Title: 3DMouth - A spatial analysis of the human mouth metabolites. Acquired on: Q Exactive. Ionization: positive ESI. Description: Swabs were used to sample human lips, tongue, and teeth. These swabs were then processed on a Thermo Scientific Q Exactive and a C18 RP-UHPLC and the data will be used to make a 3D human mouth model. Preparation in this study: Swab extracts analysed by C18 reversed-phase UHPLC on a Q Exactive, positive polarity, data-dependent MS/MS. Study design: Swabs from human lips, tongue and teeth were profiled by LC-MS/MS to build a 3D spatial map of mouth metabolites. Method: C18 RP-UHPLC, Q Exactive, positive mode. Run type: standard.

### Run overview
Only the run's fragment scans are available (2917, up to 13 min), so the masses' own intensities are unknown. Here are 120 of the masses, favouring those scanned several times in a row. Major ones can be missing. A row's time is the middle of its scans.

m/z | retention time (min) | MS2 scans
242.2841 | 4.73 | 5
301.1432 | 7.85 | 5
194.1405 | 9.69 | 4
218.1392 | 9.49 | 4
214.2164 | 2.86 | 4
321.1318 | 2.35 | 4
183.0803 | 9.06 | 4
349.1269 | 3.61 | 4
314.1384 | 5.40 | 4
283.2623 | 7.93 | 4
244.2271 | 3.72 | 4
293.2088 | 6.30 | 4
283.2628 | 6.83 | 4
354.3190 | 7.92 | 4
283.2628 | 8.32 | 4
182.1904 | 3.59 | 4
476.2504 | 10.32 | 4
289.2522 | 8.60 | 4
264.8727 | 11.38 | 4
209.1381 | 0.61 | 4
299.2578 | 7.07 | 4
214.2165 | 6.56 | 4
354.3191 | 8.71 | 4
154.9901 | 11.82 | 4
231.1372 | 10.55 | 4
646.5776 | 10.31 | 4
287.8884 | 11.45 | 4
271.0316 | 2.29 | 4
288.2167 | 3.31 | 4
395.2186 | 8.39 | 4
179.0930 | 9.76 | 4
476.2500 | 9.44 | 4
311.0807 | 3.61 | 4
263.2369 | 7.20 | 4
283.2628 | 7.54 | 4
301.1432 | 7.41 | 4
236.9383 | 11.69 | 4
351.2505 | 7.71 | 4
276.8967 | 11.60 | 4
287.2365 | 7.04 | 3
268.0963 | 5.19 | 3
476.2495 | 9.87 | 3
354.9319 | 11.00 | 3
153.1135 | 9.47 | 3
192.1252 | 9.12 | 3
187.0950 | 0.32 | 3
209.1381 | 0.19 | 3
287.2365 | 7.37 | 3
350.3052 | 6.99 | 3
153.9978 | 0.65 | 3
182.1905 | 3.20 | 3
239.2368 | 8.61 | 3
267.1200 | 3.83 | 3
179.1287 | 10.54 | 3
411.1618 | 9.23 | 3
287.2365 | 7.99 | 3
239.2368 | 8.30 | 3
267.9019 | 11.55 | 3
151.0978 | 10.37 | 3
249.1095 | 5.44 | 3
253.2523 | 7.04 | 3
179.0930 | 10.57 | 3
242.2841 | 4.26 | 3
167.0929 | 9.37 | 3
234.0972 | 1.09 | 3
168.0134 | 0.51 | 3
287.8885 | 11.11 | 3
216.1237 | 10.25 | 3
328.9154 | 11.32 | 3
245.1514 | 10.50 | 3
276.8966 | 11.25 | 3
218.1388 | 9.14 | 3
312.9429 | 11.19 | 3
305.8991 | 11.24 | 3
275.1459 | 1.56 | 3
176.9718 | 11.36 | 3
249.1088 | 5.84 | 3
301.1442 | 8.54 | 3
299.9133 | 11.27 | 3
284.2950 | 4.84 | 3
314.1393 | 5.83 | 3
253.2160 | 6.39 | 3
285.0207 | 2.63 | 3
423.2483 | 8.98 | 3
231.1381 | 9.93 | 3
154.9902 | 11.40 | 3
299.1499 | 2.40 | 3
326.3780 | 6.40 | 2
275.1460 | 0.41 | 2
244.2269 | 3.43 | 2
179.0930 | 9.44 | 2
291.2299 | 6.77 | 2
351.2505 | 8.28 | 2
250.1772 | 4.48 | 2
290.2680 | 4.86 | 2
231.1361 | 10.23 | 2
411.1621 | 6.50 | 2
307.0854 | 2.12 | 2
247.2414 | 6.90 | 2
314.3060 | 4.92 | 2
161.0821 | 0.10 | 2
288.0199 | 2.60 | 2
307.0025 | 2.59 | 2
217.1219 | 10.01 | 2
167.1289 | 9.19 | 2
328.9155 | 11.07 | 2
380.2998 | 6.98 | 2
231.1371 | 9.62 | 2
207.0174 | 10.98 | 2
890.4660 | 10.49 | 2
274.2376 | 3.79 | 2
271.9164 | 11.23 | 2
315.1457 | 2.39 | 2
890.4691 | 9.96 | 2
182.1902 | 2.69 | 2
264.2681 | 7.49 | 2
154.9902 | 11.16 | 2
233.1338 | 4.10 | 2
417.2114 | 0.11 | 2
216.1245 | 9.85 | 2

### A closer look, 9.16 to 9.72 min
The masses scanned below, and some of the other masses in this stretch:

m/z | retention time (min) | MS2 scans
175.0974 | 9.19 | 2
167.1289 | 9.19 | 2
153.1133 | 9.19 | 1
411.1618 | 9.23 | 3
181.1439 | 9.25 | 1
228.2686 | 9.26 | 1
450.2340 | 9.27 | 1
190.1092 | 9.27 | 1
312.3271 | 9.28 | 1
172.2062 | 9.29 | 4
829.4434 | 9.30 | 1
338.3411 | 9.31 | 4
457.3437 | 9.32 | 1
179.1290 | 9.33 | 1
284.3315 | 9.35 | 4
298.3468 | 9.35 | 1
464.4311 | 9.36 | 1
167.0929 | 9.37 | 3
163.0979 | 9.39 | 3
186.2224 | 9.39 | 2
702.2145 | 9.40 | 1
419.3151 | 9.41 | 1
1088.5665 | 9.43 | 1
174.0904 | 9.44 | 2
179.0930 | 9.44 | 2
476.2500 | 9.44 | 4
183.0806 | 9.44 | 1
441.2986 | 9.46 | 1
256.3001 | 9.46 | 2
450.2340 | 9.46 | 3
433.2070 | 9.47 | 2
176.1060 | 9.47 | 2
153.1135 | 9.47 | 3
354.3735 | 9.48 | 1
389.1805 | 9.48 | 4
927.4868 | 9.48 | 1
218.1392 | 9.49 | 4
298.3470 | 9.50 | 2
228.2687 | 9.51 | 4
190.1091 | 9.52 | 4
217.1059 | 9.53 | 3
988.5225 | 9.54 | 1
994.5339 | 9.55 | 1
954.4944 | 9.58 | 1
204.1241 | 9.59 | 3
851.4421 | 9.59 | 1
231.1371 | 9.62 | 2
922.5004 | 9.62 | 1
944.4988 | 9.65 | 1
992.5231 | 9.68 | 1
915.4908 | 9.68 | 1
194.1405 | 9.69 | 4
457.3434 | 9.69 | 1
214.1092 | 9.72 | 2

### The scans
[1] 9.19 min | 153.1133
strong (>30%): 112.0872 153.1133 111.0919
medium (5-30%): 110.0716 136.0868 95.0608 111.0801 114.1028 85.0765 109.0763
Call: The ion is C7H13N4+.
Assigned peaks: m/z 85.0765 C4H9N2+; m/z 95.0608 C5H7N2+; m/z 109.0763 C6H9N2+; m/z 110.0716 C5H8N3+; m/z 111.0919 C6H11N2+; m/z 112.0872 C5H10N3+; m/z 114.1028 C5H12N3+; m/z 136.0868 C7H10N3+; m/z 153.1133 C7H13N4+ precursor

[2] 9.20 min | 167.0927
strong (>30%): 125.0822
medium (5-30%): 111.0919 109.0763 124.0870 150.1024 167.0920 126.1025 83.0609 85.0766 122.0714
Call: The ion is C7H11N4O+. Class: Organonitrogen compounds.
Assigned peaks: m/z 83.0609 C4H7N2+; m/z 85.0766 C4H9N2+; m/z 109.0763 C6H9N2+; m/z 111.0919 C6H11N2+; m/z 122.0714 C6H8N3+; m/z 124.0870 C6H10N3+; m/z 125.0822 C5H9N4+; m/z 167.0920 C7H11N4O+ precursor

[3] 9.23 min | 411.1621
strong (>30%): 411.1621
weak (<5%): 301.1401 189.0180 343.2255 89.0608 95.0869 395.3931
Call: Ion C18H28NaO9+, likely [M+Na]+ of C18H28O9; structure open. This ion alone may not settle the call.
Assigned peaks: m/z 89.0608 C4H9O2+; m/z 95.0869 C7H11+; m/z 301.1401 C16H22NaO4+; m/z 411.1621 C18H28NaO9+ precursor

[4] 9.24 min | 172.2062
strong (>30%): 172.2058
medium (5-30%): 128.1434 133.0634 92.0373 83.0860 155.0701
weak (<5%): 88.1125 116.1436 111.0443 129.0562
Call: Ion C11H26N+, likely [M+H]+ of C11H25N; structure open. This scan alone may not settle the call.
Assigned peaks: m/z 83.0860 C6H11+; m/z 88.1125 C5H14N+; m/z 116.1436 C7H18N+; m/z 128.1434 C8H18N+; m/z 172.2058 C11H26N+ precursor

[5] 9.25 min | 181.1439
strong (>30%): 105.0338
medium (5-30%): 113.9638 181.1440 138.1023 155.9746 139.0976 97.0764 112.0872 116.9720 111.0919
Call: Ion formula probably C9H17N4+. This spectrum alone may not be enough to confirm it. Some main peaks are unassigned, so the spectrum may be mixed.

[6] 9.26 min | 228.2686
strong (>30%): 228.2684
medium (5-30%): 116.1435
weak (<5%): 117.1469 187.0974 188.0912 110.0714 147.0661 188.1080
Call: The ion is C15H34N+.
Assigned peaks: m/z 116.1435 C7H18N+; m/z 228.2684 C15H34N+ precursor

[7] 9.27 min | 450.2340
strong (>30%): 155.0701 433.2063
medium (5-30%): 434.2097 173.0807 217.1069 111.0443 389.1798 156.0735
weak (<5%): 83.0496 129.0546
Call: Likely 1,4,7,14,17,20-hexaoxacyclohexacosane-8,13,21,26-tetrone, O=C1CCCCC(=O)OCCOCCOC(=O)CCCCC(=O)OCCOCCO1 (C20H32O10, [M+NH4]+).
Possible structures for C20H32O10 [M+NH4]+ (probability): 1,4,7,14,17,20-hexaoxacyclohexacosane-8,13,21,26-tetrone, O=C1CCCCC(=O)OCCOCCOC(=O)CCCCC(=O)OCCOCCO1 (0.74); not listed (0.26)
Assigned peaks: m/z 83.0496 C5H7O+; m/z 111.0443 C6H7O2+; m/z 155.0701 C8H11O3+; m/z 173.0807 C8H13O4+; m/z 217.1069 C10H17O5+; m/z 389.1798 C18H29O9+; m/z 433.2063 C20H33O10+

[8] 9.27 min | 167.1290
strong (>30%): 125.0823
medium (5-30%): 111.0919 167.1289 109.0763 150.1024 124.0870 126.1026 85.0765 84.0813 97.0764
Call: Ion C8H15N4+, likely [M+H]+ of C8H14N4; structure open.
Assigned peaks: m/z 84.0813 C5H10N+; m/z 85.0765 C4H9N2+; m/z 97.0764 C5H9N2+; m/z 109.0763 C6H9N2+; m/z 111.0919 C6H11N2+; m/z 124.0870 C6H10N3+; m/z 125.0823 C5H9N4+; m/z 126.1026 C6H12N3+; m/z 150.1024 C8H12N3+; m/z 167.1289 C8H15N4+ precursor

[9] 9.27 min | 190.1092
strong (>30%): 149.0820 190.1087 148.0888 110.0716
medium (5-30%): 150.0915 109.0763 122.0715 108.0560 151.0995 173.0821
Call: The ion is C9H12N5+.
Assigned peaks: m/z 108.0560 C5H6N3+; m/z 109.0763 C6H9N2+; m/z 110.0716 C5H8N3+; m/z 122.0715 C6H8N3+; m/z 149.0820 C7H9N4+; m/z 150.0915 C7H10N4+•; m/z 173.0821 C9H9N4+; m/z 190.1087 C9H12N5+ precursor

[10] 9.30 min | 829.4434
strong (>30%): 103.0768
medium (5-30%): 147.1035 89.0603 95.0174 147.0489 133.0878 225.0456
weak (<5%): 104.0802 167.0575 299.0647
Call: Low-mass fragments fit 103.0768 C5H11O2+, 89.0603 C4H9O2+.

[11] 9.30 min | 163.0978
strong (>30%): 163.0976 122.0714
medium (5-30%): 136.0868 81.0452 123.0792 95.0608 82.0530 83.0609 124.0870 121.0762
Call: The ion is C8H11N4+.
Assigned peaks: m/z 81.0452 C4H5N2+; m/z 83.0609 C4H7N2+; m/z 95.0608 C5H7N2+; m/z 121.0762 C7H9N2+; m/z 122.0714 C6H8N3+; m/z 123.0792 C6H9N3+•; m/z 124.0870 C6H10N3+; m/z 136.0868 C7H10N3+; m/z 163.0976 C8H11N4+ precursor

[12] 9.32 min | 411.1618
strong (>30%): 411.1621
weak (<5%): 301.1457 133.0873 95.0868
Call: Ion formula probably C18H28NaO9+. This ion alone may not settle the call.

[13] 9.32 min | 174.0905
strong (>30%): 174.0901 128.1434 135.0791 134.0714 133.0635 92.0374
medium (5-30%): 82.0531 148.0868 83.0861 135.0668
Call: Low-mass fragments fit 83.0861 C6H11+.

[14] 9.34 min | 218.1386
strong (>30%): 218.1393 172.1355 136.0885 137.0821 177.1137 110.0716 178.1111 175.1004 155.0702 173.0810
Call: Ion formula probably C10H20NO4+.

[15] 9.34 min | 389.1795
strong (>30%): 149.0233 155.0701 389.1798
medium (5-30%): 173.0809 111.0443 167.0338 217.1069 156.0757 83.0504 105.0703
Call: Tentatively 1,4,7,14,17-pentaoxacyclotricosane-8,13,18,23-tetrone, O=C1CCCCC(=O)OCCOC(=O)CCCCC(=O)OCCOCCO1 (C18H28O9, [M+H]+).
Possible structures for C18H28O9 [M+H]+ (probability): 1,4,7,14,17-pentaoxacyclotricosane-8,13,18,23-tetrone, O=C1CCCCC(=O)OCCOC(=O)CCCCC(=O)OCCOCCO1 (0.64); not listed (0.36)
Assigned peaks: m/z 83.0504 C5H7O+; m/z 105.0703 C8H9+; m/z 111.0443 C6H7O2+; m/z 149.0233 C8H5O3+; m/z 155.0701 C8H11O3+; m/z 167.0338 C8H7O4+; m/z 173.0809 C8H13O4+; m/z 217.1069 C10H17O5+; m/z 389.1798 C18H29O9+ precursor

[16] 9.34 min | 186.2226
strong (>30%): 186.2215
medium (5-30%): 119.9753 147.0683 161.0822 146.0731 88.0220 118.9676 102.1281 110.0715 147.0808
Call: Ion formula probably C12H28N+. Possibly formed in the source.

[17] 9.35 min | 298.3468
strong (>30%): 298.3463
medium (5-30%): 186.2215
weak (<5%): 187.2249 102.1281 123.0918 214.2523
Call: The ion is C20H44N+. Class: Organonitrogen compounds.
Assigned peaks: m/z 102.1281 C6H16N+; m/z 186.2215 C12H28N+; m/z 298.3463 C20H44N+ precursor

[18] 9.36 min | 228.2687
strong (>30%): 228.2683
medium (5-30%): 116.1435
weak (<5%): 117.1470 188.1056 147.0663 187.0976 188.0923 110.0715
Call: The ion is C15H34N+. Class: Organonitrogen compounds.
Assigned peaks: m/z 116.1435 C7H18N+; m/z 228.2683 C15H34N+ precursor

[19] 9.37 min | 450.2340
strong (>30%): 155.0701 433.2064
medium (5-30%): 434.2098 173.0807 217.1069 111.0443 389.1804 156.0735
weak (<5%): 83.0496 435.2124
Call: Likely 1,4,7,14,17,20-hexaoxacyclohexacosane-8,13,21,26-tetrone, O=C1CCCCC(=O)OCCOCCOC(=O)CCCCC(=O)OCCOCCO1 (C20H32O10, [M+NH4]+). Class: Carboxylic acids and derivatives.
Possible structures for C20H32O10 [M+NH4]+ (probability): 1,4,7,14,17,20-hexaoxacyclohexacosane-8,13,21,26-tetrone, O=C1CCCCC(=O)OCCOCCOC(=O)CCCCC(=O)OCCOCCO1 (0.74); not listed (0.26)
Assigned peaks: m/z 83.0496 C5H7O+; m/z 111.0443 C6H7O2+; m/z 155.0701 C8H11O3+; m/z 173.0807 C8H13O4+; m/z 217.1069 C10H17O5+; m/z 389.1804 C18H29O9+; m/z 433.2064 C20H33O10+

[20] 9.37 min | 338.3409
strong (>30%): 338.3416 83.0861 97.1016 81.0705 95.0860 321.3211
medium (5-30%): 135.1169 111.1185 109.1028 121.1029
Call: Ion C22H44NO+, likely [M+H]+ of C22H43NO; structure open. Class: Fatty Acyls.
Assigned peaks: m/z 81.0705 C6H9+; m/z 83.0861 C6H11+; m/z 95.0860 C7H11+; m/z 97.1016 C7H13+; m/z 135.1169 C10H15+; m/z 338.3416 C22H44NO+ precursor

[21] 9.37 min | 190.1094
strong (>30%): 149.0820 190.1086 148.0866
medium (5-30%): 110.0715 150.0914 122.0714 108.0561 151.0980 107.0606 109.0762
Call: The ion is C9H12N5+.
Assigned peaks: m/z 107.0606 C6H7N2+; m/z 108.0561 C5H6N3+; m/z 109.0762 C6H9N2+; m/z 110.0715 C5H8N3+; m/z 122.0714 C6H8N3+; m/z 148.0866 C8H10N3+; m/z 149.0820 C7H9N4+; m/z 150.0914 C7H10N4+•; m/z 151.0980 C7H11N4+; m/z 190.1086 C9H12N5+ precursor

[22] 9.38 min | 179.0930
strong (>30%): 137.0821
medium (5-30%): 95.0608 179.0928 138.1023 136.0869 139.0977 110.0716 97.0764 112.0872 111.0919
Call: Ion C8H11N4O+, likely [M+H]+ of C8H10N4O; structure open.
Assigned peaks: m/z 95.0608 C5H7N2+; m/z 97.0764 C5H9N2+; m/z 110.0716 C5H8N3+; m/z 111.0919 C6H11N2+; m/z 112.0872 C5H10N3+; m/z 136.0869 C7H10N3+; m/z 137.0821 C6H9N4+; m/z 179.0928 C8H11N4O+ precursor

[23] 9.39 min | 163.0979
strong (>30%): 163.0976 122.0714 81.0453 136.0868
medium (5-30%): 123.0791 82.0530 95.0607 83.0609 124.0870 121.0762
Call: The ion is C8H11N4+.
Assigned peaks: m/z 81.0453 C4H5N2+; m/z 83.0609 C4H7N2+; m/z 95.0607 C5H7N2+; m/z 121.0762 C7H9N2+; m/z 122.0714 C6H8N3+; m/z 123.0791 C6H9N3+•; m/z 124.0870 C6H10N3+; m/z 136.0868 C7H10N3+; m/z 163.0976 C8H11N4+ precursor

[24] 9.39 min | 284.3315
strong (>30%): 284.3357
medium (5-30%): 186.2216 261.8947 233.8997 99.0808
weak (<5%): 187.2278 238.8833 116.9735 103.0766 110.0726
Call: Unknown.

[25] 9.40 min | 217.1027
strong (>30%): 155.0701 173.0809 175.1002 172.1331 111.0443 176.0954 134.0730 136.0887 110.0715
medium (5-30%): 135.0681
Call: Unassigned.

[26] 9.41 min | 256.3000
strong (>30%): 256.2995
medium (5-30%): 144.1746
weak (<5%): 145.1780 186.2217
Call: The ion is C17H38N+. Class: Organonitrogen compounds.
Assigned peaks: m/z 144.1746 C9H22N+; m/z 186.2217 C12H28N+; m/z 256.2995 C17H38N+ precursor

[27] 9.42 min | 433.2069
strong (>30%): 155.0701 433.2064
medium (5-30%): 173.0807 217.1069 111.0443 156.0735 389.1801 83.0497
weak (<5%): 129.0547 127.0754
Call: Tentatively 1,4,7,14,17,20-hexaoxacyclohexacosane-8,13,21,26-tetrone, O=C1CCCCC(=O)OCCOCCOC(=O)CCCCC(=O)OCCOCCO1 (C20H32O10, [M+H]+). Class: Carboxylic acids and derivatives.
Possible structures for C20H32O10 [M+H]+ (probability): 1,4,7,14,17,20-hexaoxacyclohexacosane-8,13,21,26-tetrone, O=C1CCCCC(=O)OCCOCCOC(=O)CCCCC(=O)OCCOCCO1 (0.67); not listed (0.33)
Assigned peaks: m/z 83.0497 C5H7O+; m/z 111.0443 C6H7O2+; m/z 129.0547 C6H9O3+; m/z 155.0701 C8H11O3+; m/z 173.0807 C8H13O4+; m/z 217.1069 C10H17O5+; m/z 389.1801 C18H29O9+; m/z 433.2064 C20H33O10+ precursor

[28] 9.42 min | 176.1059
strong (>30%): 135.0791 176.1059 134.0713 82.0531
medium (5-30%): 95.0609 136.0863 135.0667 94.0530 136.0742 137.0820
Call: No annotation.

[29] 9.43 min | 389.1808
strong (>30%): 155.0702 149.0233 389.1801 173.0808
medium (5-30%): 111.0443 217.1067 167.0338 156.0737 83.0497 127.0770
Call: Tentatively 1,4,7,14,17-pentaoxacyclotricosane-8,13,18,23-tetrone, O=C1CCCCC(=O)OCCOC(=O)CCCCC(=O)OCCOCCO1 (C18H28O9, [M+H]+).
Possible structures for C18H28O9 [M+H]+ (probability): 1,4,7,14,17-pentaoxacyclotricosane-8,13,18,23-tetrone, O=C1CCCCC(=O)OCCOC(=O)CCCCC(=O)OCCOCCO1 (0.65); not listed (0.35)
Assigned peaks: m/z 83.0497 C5H7O+; m/z 111.0443 C6H7O2+; m/z 149.0233 C8H5O3+; m/z 155.0702 C8H11O3+; m/z 167.0338 C8H7O4+; m/z 173.0808 C8H13O4+; m/z 217.1067 C10H17O5+; m/z 389.1801 C18H29O9+ precursor

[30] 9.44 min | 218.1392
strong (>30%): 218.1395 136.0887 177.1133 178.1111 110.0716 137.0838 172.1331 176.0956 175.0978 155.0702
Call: Ion formula probably C10H20NO4+.
Assigned peaks: m/z 136.0887 C9H12O+•; m/z 137.0838 C8H11NO+•; m/z 155.0702 C8H11O3+; m/z 172.1331 C9H18NO2+; m/z 175.0978 C8H15O4+; m/z 177.1133 C8H17O4+; m/z 218.1395 C10H20NO4+ precursor

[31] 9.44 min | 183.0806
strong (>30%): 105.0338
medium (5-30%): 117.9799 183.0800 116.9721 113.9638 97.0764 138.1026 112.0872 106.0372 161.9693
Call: Likely Benzophenone, O=C(c1ccccc1)c1ccccc1 (C13H10O, [M+H]+).
Possible structures for C13H10O [M+H]+ (probability): Benzophenone, O=C(c1ccccc1)c1ccccc1 (0.74); not listed (0.26)
Assigned peaks: m/z 105.0338 C7H5O+ benzoyl; m/z 183.0800 C13H11O+ precursor

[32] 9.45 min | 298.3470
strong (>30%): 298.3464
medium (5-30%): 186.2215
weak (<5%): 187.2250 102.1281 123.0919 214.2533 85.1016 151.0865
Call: The ion is C20H44N+. Class: Organonitrogen compounds.
Assigned peaks: m/z 102.1281 C6H16N+; m/z 186.2215 C12H28N+; m/z 298.3464 C20H44N+ precursor

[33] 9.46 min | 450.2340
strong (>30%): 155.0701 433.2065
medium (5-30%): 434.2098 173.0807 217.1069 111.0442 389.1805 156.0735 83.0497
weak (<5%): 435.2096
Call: Likely 1,4,7,14,17,20-hexaoxacyclohexacosane-8,13,21,26-tetrone, O=C1CCCCC(=O)OCCOCCOC(=O)CCCCC(=O)OCCOCCO1 (C20H32O10, [M+NH4]+). Class: Carboxylic acids and derivatives.
Possible structures for C20H32O10 [M+NH4]+ (probability): 1,4,7,14,17,20-hexaoxacyclohexacosane-8,13,21,26-tetrone, O=C1CCCCC(=O)OCCOCCOC(=O)CCCCC(=O)OCCOCCO1 (0.74); not listed (0.26)
Assigned peaks: m/z 83.0497 C5H7O+; m/z 111.0442 C6H7O2+; m/z 155.0701 C8H11O3+; m/z 173.0807 C8H13O4+; m/z 217.1069 C10H17O5+; m/z 389.1805 C18H29O9+; m/z 433.2065 C20H33O10+

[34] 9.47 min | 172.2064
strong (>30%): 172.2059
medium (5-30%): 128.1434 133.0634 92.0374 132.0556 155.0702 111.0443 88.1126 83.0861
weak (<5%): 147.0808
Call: Ion formula probably C11H26N+. This scan alone may not settle the call.

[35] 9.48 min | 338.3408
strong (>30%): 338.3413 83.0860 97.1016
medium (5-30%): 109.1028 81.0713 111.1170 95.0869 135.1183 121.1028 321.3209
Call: Ion C22H44NO+, likely [M+H]+ of C22H43NO; structure open. Class: Fatty Acyls.
Assigned peaks: m/z 81.0713 C6H9+; m/z 83.0860 C6H11+; m/z 95.0869 C7H11+; m/z 97.1016 C7H13+; m/z 111.1170 C8H15+; m/z 135.1183 C10H15+; m/z 338.3413 C22H44NO+ precursor

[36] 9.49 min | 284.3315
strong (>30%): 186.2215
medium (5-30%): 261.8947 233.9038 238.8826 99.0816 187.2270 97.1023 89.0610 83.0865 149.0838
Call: Low-mass fragments fit 83.0865 C6H11+. Formula candidates: C19H42N+ 0.21.

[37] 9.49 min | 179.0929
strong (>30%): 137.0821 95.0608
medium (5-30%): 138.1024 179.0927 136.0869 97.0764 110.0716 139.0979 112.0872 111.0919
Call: Ion C8H11N4O+, likely [M+H]+ of C8H10N4O; structure open.
Assigned peaks: m/z 95.0608 C5H7N2+; m/z 97.0764 C5H9N2+; m/z 110.0716 C5H8N3+; m/z 111.0919 C6H11N2+; m/z 112.0872 C5H10N3+; m/z 136.0869 C7H10N3+; m/z 137.0821 C6H9N4+; m/z 179.0927 C8H11N4O+ precursor

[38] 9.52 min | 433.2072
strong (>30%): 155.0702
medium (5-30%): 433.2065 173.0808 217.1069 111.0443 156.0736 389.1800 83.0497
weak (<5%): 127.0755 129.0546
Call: Tentatively 1,4,7,14,17,20-hexaoxacyclohexacosane-8,13,21,26-tetrone, O=C1CCCCC(=O)OCCOCCOC(=O)CCCCC(=O)OCCOCCO1 (C20H32O10, [M+H]+). Class: Carboxylic acids and derivatives.
Possible structures for C20H32O10 [M+H]+ (probability): 1,4,7,14,17,20-hexaoxacyclohexacosane-8,13,21,26-tetrone, O=C1CCCCC(=O)OCCOCCOC(=O)CCCCC(=O)OCCOCCO1 (0.67); not listed (0.33)
Assigned peaks: m/z 83.0497 C5H7O+; m/z 111.0443 C6H7O2+; m/z 127.0755 C7H11O2+; m/z 129.0546 C6H9O3+; m/z 155.0702 C8H11O3+; m/z 173.0808 C8H13O4+; m/z 217.1069 C10H17O5+; m/z 389.1800 C18H29O9+; m/z 433.2065 C20H33O10+ precursor

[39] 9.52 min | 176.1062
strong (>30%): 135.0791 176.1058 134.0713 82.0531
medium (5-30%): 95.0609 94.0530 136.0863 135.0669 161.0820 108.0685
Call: No confident match or formula.

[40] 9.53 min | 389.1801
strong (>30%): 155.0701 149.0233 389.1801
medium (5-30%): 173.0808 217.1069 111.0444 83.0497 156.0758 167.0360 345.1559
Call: Tentatively 1,4,7,14,17-pentaoxacyclotricosane-8,13,18,23-tetrone, O=C1CCCCC(=O)OCCOC(=O)CCCCC(=O)OCCOCCO1 (C18H28O9, [M+H]+).
Possible structures for C18H28O9 [M+H]+ (probability): 1,4,7,14,17-pentaoxacyclotricosane-8,13,18,23-tetrone, O=C1CCCCC(=O)OCCOC(=O)CCCCC(=O)OCCOCCO1 (0.65); not listed (0.35)
Assigned peaks: m/z 83.0497 C5H7O+; m/z 111.0444 C6H7O2+; m/z 149.0233 C8H5O3+; m/z 155.0701 C8H11O3+; m/z 173.0808 C8H13O4+; m/z 217.1069 C10H17O5+; m/z 345.1559 C16H25O8+; m/z 389.1801 C18H29O9+ precursor

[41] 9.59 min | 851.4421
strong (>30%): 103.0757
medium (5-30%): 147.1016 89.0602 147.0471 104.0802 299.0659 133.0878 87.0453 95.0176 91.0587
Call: Low-mass fragments fit 89.0602 C4H9O2+, 87.0453 C4H7O2+.

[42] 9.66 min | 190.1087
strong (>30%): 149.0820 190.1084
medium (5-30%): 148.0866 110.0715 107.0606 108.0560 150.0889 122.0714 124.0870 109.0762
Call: The ion is C9H12N5+.
Assigned peaks: m/z 107.0606 C6H7N2+; m/z 108.0560 C5H6N3+; m/z 109.0762 C6H9N2+; m/z 110.0715 C5H8N3+; m/z 122.0714 C6H8N3+; m/z 124.0870 C6H10N3+; m/z 148.0866 C8H10N3+; m/z 149.0820 C7H9N4+; m/z 190.1084 C9H12N5+ precursor

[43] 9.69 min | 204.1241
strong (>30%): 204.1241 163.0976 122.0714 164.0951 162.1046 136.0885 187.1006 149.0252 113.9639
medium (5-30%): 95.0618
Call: The ion is C10H14N5+.
Assigned peaks: m/z 95.0618 C5H7N2+; m/z 122.0714 C6H8N3+; m/z 136.0885 C7H10N3+; m/z 163.0976 C8H11N4+; m/z 204.1241 C10H14N5+ precursor

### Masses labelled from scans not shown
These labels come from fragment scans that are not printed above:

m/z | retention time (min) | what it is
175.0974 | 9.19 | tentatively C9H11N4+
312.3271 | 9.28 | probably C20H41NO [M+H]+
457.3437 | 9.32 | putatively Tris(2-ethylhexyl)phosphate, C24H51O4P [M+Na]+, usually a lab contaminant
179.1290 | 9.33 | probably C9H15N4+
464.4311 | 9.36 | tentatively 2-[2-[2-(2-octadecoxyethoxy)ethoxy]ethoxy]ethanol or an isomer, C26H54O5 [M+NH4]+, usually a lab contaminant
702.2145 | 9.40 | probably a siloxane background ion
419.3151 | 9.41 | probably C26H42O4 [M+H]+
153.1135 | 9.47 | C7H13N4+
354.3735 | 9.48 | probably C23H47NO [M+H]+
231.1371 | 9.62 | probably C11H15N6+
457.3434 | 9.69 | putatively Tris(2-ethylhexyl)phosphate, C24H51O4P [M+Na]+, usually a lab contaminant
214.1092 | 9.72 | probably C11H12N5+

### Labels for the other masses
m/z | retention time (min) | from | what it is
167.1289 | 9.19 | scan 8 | probably C8H14N4 [M+H]+
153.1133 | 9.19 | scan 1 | C7H13N4+
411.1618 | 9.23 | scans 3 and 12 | probably C18H28O9 [M+Na]+
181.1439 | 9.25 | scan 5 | tentatively C9H17N4+ (the spectrum may be mixed)
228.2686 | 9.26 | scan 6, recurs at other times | C15H34N+ (perhaps background, or a peak's tail)
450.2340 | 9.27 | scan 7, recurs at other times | likely 1,4,7,14,17,20-hexaoxacyclohexacosane-8,13,21,26-tetrone, C20H32O10 [M+NH4]+, usually a lab contaminant (perhaps background, or a peak's tail)
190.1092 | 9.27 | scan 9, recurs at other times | C9H12N5+ (perhaps background, or a peak's tail)
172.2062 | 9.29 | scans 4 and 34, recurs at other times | probably C11H25N [M+H]+ (perhaps background, or a peak's tail)
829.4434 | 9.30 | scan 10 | unassigned
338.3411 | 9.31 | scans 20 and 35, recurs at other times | probably C22H43NO [M+H]+ (perhaps background, or a peak's tail)
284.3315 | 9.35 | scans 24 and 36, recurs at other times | unassigned (perhaps background, or a peak's tail)
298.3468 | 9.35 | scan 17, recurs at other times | C20H44N+ (perhaps background, or a peak's tail)
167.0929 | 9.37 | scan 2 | C7H11N4O+
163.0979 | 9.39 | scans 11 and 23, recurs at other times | C8H11N4+ (perhaps background, or a peak's tail)
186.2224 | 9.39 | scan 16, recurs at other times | tentatively C12H28N+ (perhaps background, or a peak's tail)
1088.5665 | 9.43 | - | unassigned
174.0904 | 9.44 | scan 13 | unassigned
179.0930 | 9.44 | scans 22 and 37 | probably C8H10N4O [M+H]+
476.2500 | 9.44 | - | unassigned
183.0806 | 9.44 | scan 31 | likely Benzophenone, C13H10O [M+H]+, usually a lab contaminant
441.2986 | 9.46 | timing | probably [M+Na]+ of the molecule that gives 419.3151 (C26H42O4)
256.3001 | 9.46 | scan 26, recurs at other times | C17H38N+ (perhaps background, or a peak's tail)
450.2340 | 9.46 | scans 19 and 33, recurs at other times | likely 1,4,7,14,17,20-hexaoxacyclohexacosane-8,13,21,26-tetrone, C20H32O10 [M+NH4]+, usually a lab contaminant (perhaps background, or a peak's tail)
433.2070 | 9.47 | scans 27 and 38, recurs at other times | tentatively 1,4,7,14,17,20-hexaoxacyclohexacosane-8,13,21,26-tetrone, C20H32O10 [M+H]+, usually a lab contaminant (perhaps background, or a peak's tail)
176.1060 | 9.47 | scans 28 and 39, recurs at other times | unassigned (perhaps background, or a peak's tail)
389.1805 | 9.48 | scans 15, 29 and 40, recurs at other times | tentatively 1,4,7,14,17-pentaoxacyclotricosane-8,13,18,23-tetrone, C18H28O9 [M+H]+, usually a lab contaminant (perhaps background, or a peak's tail)
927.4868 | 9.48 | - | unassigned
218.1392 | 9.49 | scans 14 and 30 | tentatively C10H20NO4+
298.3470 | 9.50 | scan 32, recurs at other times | C20H44N+ (perhaps background, or a peak's tail)
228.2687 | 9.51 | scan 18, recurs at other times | C15H34N+ (perhaps background, or a peak's tail)
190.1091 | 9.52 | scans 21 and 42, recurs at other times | C9H12N5+ (perhaps background, or a peak's tail)
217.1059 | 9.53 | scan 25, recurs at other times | unassigned (perhaps background, or a peak's tail)
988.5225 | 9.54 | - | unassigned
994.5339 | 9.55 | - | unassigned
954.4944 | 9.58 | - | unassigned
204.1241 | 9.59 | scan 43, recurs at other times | C10H14N5+ (perhaps background, or a peak's tail)
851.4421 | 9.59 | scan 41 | unassigned
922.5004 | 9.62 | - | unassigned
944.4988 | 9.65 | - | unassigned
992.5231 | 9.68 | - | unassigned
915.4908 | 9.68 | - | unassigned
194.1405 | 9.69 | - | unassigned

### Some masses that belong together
- At 9.41 min, 2 masses probably come from one molecule, C26H42O4: 419.3151 [M+H]+ and 441.2986 [M+Na]+.